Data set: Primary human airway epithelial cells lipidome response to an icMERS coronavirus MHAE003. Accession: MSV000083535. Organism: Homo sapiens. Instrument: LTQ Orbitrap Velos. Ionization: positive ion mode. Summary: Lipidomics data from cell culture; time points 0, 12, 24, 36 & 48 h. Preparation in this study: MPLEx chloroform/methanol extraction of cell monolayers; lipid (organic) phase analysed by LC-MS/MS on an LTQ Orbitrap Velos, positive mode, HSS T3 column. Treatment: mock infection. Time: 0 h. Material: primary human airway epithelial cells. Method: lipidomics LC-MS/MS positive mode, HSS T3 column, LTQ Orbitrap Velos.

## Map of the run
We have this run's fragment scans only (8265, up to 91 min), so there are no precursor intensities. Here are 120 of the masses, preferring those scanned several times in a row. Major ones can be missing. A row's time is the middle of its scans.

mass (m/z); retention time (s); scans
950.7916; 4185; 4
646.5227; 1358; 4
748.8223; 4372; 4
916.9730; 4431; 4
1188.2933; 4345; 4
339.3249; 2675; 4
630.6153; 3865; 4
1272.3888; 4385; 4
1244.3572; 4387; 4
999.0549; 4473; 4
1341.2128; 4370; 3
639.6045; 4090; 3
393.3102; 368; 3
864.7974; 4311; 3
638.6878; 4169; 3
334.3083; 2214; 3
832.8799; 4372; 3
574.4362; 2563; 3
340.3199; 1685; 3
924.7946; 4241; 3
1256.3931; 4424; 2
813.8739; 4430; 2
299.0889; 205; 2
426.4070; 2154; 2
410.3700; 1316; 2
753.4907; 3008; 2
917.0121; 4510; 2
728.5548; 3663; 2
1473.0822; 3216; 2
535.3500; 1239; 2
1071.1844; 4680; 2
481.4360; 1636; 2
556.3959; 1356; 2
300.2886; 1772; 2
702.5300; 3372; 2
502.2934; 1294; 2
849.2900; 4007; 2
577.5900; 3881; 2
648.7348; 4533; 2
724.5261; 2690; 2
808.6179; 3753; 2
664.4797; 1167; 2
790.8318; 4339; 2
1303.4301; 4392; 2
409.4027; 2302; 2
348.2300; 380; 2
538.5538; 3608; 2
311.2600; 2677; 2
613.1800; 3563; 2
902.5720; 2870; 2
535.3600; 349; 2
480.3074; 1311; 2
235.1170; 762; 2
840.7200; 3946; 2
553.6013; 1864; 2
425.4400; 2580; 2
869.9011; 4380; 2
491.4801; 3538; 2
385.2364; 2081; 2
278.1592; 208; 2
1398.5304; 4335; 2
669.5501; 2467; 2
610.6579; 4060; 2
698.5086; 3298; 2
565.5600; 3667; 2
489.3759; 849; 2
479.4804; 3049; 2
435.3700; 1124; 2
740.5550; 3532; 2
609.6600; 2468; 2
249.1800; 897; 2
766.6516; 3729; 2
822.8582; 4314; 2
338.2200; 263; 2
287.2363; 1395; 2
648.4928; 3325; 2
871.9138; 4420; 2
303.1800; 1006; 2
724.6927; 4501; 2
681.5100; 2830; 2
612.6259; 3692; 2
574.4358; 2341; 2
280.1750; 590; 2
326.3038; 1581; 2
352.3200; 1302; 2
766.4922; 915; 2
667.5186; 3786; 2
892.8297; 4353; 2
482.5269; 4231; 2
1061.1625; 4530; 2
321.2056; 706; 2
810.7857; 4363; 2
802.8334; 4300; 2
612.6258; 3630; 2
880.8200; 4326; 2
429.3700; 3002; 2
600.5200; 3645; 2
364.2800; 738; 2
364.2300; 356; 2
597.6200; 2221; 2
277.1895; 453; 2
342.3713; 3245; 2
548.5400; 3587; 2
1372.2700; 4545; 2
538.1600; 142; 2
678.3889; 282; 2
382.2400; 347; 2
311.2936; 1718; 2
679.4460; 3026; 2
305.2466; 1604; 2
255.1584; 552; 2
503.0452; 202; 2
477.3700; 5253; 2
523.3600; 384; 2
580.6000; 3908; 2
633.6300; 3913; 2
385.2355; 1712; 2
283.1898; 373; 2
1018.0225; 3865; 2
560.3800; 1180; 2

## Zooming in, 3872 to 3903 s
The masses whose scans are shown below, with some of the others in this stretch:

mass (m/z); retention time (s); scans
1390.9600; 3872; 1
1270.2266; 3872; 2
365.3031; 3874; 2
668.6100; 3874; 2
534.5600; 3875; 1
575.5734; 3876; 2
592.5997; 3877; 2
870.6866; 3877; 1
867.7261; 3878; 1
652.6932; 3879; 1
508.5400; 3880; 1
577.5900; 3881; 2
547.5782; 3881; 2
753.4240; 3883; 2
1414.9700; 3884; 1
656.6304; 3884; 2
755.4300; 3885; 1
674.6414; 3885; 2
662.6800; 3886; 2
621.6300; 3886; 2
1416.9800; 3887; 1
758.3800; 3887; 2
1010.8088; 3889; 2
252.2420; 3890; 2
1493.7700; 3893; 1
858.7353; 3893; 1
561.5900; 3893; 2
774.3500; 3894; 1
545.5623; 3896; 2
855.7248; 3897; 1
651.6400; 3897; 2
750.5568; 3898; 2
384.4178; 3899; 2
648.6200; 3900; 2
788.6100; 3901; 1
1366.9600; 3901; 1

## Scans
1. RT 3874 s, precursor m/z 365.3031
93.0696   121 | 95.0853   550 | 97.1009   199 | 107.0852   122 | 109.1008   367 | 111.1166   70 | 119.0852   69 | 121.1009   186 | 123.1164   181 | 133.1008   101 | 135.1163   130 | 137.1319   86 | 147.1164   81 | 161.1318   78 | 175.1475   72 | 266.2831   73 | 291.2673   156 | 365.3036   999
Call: Tentatively the lipid MG 20:2 (C23H42O4, [M+H-H2O]+).
Annotated peaks: 365.3036 C23H41O3+ precursor | 291.2673 C20H35O+ | 175.1475 C13H19+ | 161.1318 C12H17+ | 147.1164 C11H15+ | 137.1319 C10H17+ | 135.1163 C10H15+ | 133.1008 C10H13+ | 123.1164 C9H15+ | 121.1009 C9H13+ | 119.0852 C9H11+ | 111.1166 C8H15+ | 109.1008 C8H13+ | 107.0852 C8H11+ | 97.1009 C7H13+ | 95.0853 C7H11+ | 93.0696 C7H9+

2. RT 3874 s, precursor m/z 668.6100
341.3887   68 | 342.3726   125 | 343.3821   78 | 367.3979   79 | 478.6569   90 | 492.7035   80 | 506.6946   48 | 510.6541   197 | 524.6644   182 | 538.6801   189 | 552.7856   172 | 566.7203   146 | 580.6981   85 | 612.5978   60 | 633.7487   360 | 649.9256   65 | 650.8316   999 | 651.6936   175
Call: Likely inorganic or metal-containing ion.

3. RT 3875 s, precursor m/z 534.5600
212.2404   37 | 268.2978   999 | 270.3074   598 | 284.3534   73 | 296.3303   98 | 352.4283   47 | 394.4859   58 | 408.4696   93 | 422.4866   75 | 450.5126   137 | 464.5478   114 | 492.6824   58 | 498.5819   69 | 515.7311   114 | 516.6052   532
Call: Best ion formula, uncertain: C36H72NO+.

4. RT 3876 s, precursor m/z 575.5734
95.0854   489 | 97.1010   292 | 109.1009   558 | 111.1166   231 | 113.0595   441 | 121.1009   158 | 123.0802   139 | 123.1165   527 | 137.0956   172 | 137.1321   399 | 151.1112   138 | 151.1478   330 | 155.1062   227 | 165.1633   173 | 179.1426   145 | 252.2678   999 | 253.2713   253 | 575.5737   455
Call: Best ion formula, uncertain: C39H75O2+.
Annotated peaks: 575.5737 C39H75O2+ precursor | 179.1426 C12H19O+ | 165.1633 C12H21+ | 155.1062 C9H15O2+ | 151.1478 C11H19+ | 151.1112 C10H15O+ | 137.1321 C10H17+ | 137.0956 C9H13O+ | 123.1165 C9H15+ | 123.0802 C8H11O+ | 121.1009 C9H13+ | 113.0595 C6H9O2+ | 111.1166 C8H15+ | 109.1009 C8H13+ | 97.1010 C7H13+ | 95.0854 C7H11+

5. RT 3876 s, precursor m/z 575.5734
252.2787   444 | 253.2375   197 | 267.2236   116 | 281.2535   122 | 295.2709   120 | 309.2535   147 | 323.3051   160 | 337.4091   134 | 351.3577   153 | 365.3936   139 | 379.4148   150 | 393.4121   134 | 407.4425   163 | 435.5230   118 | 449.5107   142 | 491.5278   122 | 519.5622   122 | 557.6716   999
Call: Composition C39H75O2+; not identified further. This ion alone may not settle the call. Some main peaks are unassigned, so the spectrum may be mixed.

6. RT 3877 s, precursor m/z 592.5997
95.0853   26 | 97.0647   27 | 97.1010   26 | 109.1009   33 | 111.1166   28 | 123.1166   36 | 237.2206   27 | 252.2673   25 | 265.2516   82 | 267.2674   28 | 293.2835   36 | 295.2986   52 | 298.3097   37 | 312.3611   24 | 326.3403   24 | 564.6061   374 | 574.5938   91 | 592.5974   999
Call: Likely formula C39H77NO2 ([M+H]+, ion C39H78NO2+).
Annotated peaks: 592.5974 C39H78NO2+ precursor | 574.5938 C39H76NO+ | 564.6061 C38H78NO+ | 326.3403 C21H44NO+ | 312.3611 C21H46N+ | 298.3097 C19H40NO+ | 295.2986 C20H39O+ | 293.2835 C20H37O+ | 267.2674 C18H35O+ | 265.2516 C18H33O+ | 252.2673 C17H34N+ | 237.2206 C16H29O+ | 123.1166 C9H15+ | 111.1166 C8H15+ | 109.1009 C8H13+ | 97.1010 C7H13+ | 97.0647 C6H9O+ | 95.0853 C7H11+

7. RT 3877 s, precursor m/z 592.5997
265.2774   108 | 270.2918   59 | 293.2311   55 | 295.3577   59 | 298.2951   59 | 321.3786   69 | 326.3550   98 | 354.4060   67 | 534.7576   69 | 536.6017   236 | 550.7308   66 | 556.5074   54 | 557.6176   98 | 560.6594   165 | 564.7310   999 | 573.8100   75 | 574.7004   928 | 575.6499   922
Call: Likely inorganic or metal-containing ion.

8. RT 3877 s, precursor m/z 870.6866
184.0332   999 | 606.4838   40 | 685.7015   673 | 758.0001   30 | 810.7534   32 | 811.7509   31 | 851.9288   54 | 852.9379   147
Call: Best ion formula, uncertain: C50H97NO8P+. A better scan would help confirm this.

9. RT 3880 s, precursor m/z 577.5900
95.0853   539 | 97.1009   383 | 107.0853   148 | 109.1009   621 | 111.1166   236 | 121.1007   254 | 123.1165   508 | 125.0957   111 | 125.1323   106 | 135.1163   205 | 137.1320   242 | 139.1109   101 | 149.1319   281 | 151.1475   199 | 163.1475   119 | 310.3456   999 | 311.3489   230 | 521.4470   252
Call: Likely formula C39H76O2 ([M+H]+, ion C39H77O2+).
Annotated peaks: 163.1475 C12H19+ | 151.1475 C11H19+ | 149.1319 C11H17+ | 139.1109 C9H15O+ | 137.1320 C10H17+ | 135.1163 C10H15+ | 125.1323 C9H17+ | 125.0957 C8H13O+ | 123.1165 C9H15+ | 121.1007 C9H13+ | 111.1166 C8H15+ | 109.1009 C8H13+ | 107.0853 C8H11+ | 97.1009 C7H13+ | 95.0853 C7H11+

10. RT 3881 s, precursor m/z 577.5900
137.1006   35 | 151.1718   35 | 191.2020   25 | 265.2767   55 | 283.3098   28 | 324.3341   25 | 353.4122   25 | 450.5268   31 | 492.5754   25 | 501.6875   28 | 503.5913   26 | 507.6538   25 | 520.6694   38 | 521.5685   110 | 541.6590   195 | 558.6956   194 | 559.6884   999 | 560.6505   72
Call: Best ion formula, uncertain: C39H77O2+. A better scan would help confirm this.

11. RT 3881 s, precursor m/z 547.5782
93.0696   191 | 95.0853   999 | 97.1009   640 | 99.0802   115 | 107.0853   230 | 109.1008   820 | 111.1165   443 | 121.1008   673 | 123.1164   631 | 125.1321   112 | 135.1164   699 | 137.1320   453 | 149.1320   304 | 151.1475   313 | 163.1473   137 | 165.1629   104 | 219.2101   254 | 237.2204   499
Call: Likely formula C38H74O ([M+H]+, ion C38H75O+).
Annotated peaks: 237.2204 C16H29O+ | 219.2101 C16H27+ | 165.1629 C12H21+ | 163.1473 C12H19+ | 151.1475 C11H19+ | 149.1320 C11H17+ | 137.1320 C10H17+ | 135.1164 C10H15+ | 125.1321 C9H17+ | 123.1164 C9H15+ | 121.1008 C9H13+ | 111.1165 C8H15+ | 109.1008 C8H13+ | 107.0853 C8H11+ | 99.0802 C6H11O+ | 97.1009 C7H13+ | 95.0853 C7H11+ | 93.0696 C7H9+

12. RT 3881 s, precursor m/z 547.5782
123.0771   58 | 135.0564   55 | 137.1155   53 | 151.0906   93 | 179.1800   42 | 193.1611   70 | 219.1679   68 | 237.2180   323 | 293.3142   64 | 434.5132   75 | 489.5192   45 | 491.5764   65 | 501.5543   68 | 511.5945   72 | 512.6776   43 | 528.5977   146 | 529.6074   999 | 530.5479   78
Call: Composition C38H75O+; not identified further. A better scan would help confirm this.

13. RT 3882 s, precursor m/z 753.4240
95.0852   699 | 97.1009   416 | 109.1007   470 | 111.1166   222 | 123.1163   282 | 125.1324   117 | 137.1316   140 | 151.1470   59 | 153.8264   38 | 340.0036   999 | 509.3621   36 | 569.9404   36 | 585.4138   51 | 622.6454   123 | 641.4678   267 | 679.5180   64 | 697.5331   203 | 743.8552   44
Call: Small ions: 151.1470 C11H19+, 137.1316 C10H17+, 125.1324 C9H17+, 123.1163 C9H15+, 111.1166 C8H15+, 109.1007 C8H13+, 97.1009 C7H13+, 95.0852 C7H11+.

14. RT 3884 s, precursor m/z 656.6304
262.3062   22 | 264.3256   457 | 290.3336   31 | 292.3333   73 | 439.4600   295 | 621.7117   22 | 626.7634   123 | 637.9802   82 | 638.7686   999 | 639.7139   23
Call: Best ion formula, uncertain: C44H82NO2+. A better scan would help confirm this. Some main peaks are unassigned, so the spectrum may be mixed.

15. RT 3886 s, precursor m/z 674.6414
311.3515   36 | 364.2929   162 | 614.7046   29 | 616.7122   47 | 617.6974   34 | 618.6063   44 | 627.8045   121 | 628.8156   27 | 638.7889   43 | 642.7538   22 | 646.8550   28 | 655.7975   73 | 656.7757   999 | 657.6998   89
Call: Likely inorganic or metal-containing ion.

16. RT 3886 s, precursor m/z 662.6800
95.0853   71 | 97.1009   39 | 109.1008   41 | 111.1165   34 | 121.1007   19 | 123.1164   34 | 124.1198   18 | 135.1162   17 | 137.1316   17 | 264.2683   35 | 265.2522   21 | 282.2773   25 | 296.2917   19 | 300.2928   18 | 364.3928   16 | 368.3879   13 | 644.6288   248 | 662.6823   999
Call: Small ions: 137.1316 C10H17+, 135.1162 C10H15+, 123.1164 C9H15+, 121.1007 C9H13+, 111.1165 C8H15+, 109.1008 C8H13+, 97.1009 C7H13+, 95.0853 C7H11+.

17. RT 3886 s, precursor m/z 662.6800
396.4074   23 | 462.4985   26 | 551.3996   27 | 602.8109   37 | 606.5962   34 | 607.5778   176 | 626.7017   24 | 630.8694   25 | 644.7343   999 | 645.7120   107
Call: Likely inorganic or metal-containing ion.

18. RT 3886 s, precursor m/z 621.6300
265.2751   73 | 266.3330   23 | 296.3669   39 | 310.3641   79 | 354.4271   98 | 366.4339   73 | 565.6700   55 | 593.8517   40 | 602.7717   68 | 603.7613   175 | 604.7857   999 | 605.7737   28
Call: Likely inorganic or metal-containing ion.

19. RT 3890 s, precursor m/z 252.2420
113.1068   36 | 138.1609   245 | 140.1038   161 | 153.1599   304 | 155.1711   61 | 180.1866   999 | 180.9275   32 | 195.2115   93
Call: Likely formula C15H29N3 ([M+H]+, ion C15H30N3+). A better scan would help confirm this.
Annotated peaks: 195.2115 C14H27+

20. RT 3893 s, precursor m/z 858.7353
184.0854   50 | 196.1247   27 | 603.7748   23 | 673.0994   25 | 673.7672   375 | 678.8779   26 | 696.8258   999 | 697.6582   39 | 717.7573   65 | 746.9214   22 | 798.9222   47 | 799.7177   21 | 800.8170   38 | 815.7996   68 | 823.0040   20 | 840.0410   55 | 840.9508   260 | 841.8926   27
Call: Best ion formula, uncertain: C50H100NO9+. A better scan would help confirm this. Some main peaks are unassigned, so the spectrum may be mixed.

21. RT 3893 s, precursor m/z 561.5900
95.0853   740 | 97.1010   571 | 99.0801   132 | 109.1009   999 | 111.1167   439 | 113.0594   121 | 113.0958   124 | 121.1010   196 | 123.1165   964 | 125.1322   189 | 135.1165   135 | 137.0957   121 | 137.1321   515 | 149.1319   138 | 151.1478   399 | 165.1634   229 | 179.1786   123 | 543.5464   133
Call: Small ions: 165.1634 C12H21+, 151.1478 C11H19+, 149.1319 C11H17+, 137.1321 C10H17+, 135.1165 C10H15+, 125.1322 C9H17+, 123.1165 C9H15+, 121.1010 C9H13+, 111.1167 C8H15+, 109.1009 C8H13+, 97.1010 C7H13+, 95.0853 C7H11+.

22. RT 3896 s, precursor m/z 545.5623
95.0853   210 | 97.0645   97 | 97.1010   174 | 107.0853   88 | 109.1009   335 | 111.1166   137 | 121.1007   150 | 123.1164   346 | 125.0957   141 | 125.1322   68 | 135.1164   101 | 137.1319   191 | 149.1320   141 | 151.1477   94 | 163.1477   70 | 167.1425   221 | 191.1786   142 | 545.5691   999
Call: Tentative formulas, best first: C38H73O+, score 0.88. Under C38H73O+: assigned ions: 191.1786 C14H23+, 167.1425 C11H19O+, 163.1477 C12H19+, 151.1477 C11H19+, 149.1320 C11H17+, 137.1319 C10H17+, 135.1164 C10H15+, 125.1322 C9H17+, 125.0957 C8H13O+, 123.1164 C9H15+, 121.1007 C9H13+, 111.1166 C8H15+, 109.1009 C8H13+, 107.0853 C8H11+, 97.1010 C7H13+, 97.0645 C6H9O+, 95.0853 C7H11+.

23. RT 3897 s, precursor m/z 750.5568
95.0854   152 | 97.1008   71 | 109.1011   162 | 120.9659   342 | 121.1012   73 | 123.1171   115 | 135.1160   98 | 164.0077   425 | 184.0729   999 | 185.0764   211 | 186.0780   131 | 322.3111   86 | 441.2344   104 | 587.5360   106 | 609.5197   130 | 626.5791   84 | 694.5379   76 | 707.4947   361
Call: Small ions: 135.1160 C10H15+, 123.1171 C9H15+, 121.1012 C9H13+, 109.1011 C8H13+, 97.1008 C7H13+, 95.0854 C7H11+.

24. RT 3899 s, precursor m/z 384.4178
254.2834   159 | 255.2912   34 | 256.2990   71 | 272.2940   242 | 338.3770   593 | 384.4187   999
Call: Composition C25H54NO+; not identified further. Class: Organonitrogen compounds.
Annotated peaks: 384.4187 C25H54NO+ precursor | 338.3770 C23H48N+ | 272.2940 C17H38NO+ | 256.2990 C17H38N+ | 254.2834 C17H36N+

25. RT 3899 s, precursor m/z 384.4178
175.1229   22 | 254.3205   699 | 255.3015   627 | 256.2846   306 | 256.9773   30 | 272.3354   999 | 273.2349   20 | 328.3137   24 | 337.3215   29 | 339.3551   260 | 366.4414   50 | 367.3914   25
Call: Composition C25H54NO+; not identified further. A better scan would help confirm this. Some main peaks are unassigned, so the spectrum may be mixed.

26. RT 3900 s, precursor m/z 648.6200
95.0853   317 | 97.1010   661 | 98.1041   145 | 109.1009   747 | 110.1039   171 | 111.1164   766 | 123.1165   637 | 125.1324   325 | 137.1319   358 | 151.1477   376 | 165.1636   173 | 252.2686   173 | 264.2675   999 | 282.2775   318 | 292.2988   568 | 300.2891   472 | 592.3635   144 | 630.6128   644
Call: Precursor loses H2O to 630.6128. Small ions: 165.1636 C12H21+, 151.1477 C11H19+, 137.1319 C10H17+, 125.1324 C9H17+, 123.1165 C9H15+, 111.1164 C8H15+, 109.1009 C8H13+, 97.1010 C7H13+, 95.0853 C7H11+.

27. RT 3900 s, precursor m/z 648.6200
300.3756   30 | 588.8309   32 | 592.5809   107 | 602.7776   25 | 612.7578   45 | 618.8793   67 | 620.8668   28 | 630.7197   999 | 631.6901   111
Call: Likely inorganic or metal-containing ion.

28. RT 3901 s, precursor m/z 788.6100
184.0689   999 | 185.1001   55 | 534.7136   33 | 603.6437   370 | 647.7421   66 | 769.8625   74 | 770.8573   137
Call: Composition C44H87NO8P+; not identified further.

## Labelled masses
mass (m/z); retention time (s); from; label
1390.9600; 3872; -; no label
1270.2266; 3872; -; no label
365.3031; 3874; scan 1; tentatively MG 20:2, C23H42O4 [M+H-H2O]+
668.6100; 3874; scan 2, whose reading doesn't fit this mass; no label
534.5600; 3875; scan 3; tentatively C36H72NO+
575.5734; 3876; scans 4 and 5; tentatively C39H75O2+
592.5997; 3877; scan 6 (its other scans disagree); probably C39H77NO2 [M+H]+
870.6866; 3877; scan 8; tentatively C50H97NO8P+
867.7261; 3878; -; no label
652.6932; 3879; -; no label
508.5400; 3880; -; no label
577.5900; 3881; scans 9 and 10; probably C39H76O2 [M+H]+
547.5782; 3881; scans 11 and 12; probably C38H74O [M+H]+
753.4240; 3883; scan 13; no label
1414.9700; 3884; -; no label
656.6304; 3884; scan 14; tentatively C44H82NO2+ (the spectrum may be mixed)
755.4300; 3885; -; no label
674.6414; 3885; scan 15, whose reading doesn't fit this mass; no label
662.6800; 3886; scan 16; no label
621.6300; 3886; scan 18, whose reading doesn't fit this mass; no label
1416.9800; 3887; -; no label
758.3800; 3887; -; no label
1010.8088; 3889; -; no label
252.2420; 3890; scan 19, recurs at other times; probably C15H29N3 [M+H]+ (perhaps background, or a peak's tail)
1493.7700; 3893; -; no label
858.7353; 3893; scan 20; tentatively C50H100NO9+ (the spectrum may be mixed)
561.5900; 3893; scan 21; no label
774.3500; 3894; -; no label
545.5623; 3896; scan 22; no label
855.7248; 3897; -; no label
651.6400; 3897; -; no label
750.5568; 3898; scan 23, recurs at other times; no label (perhaps background, or a peak's tail)
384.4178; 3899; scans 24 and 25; C25H54NO+
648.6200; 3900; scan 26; no label
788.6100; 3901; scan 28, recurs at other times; probably C44H87NO8P+ (perhaps background, or a peak's tail)
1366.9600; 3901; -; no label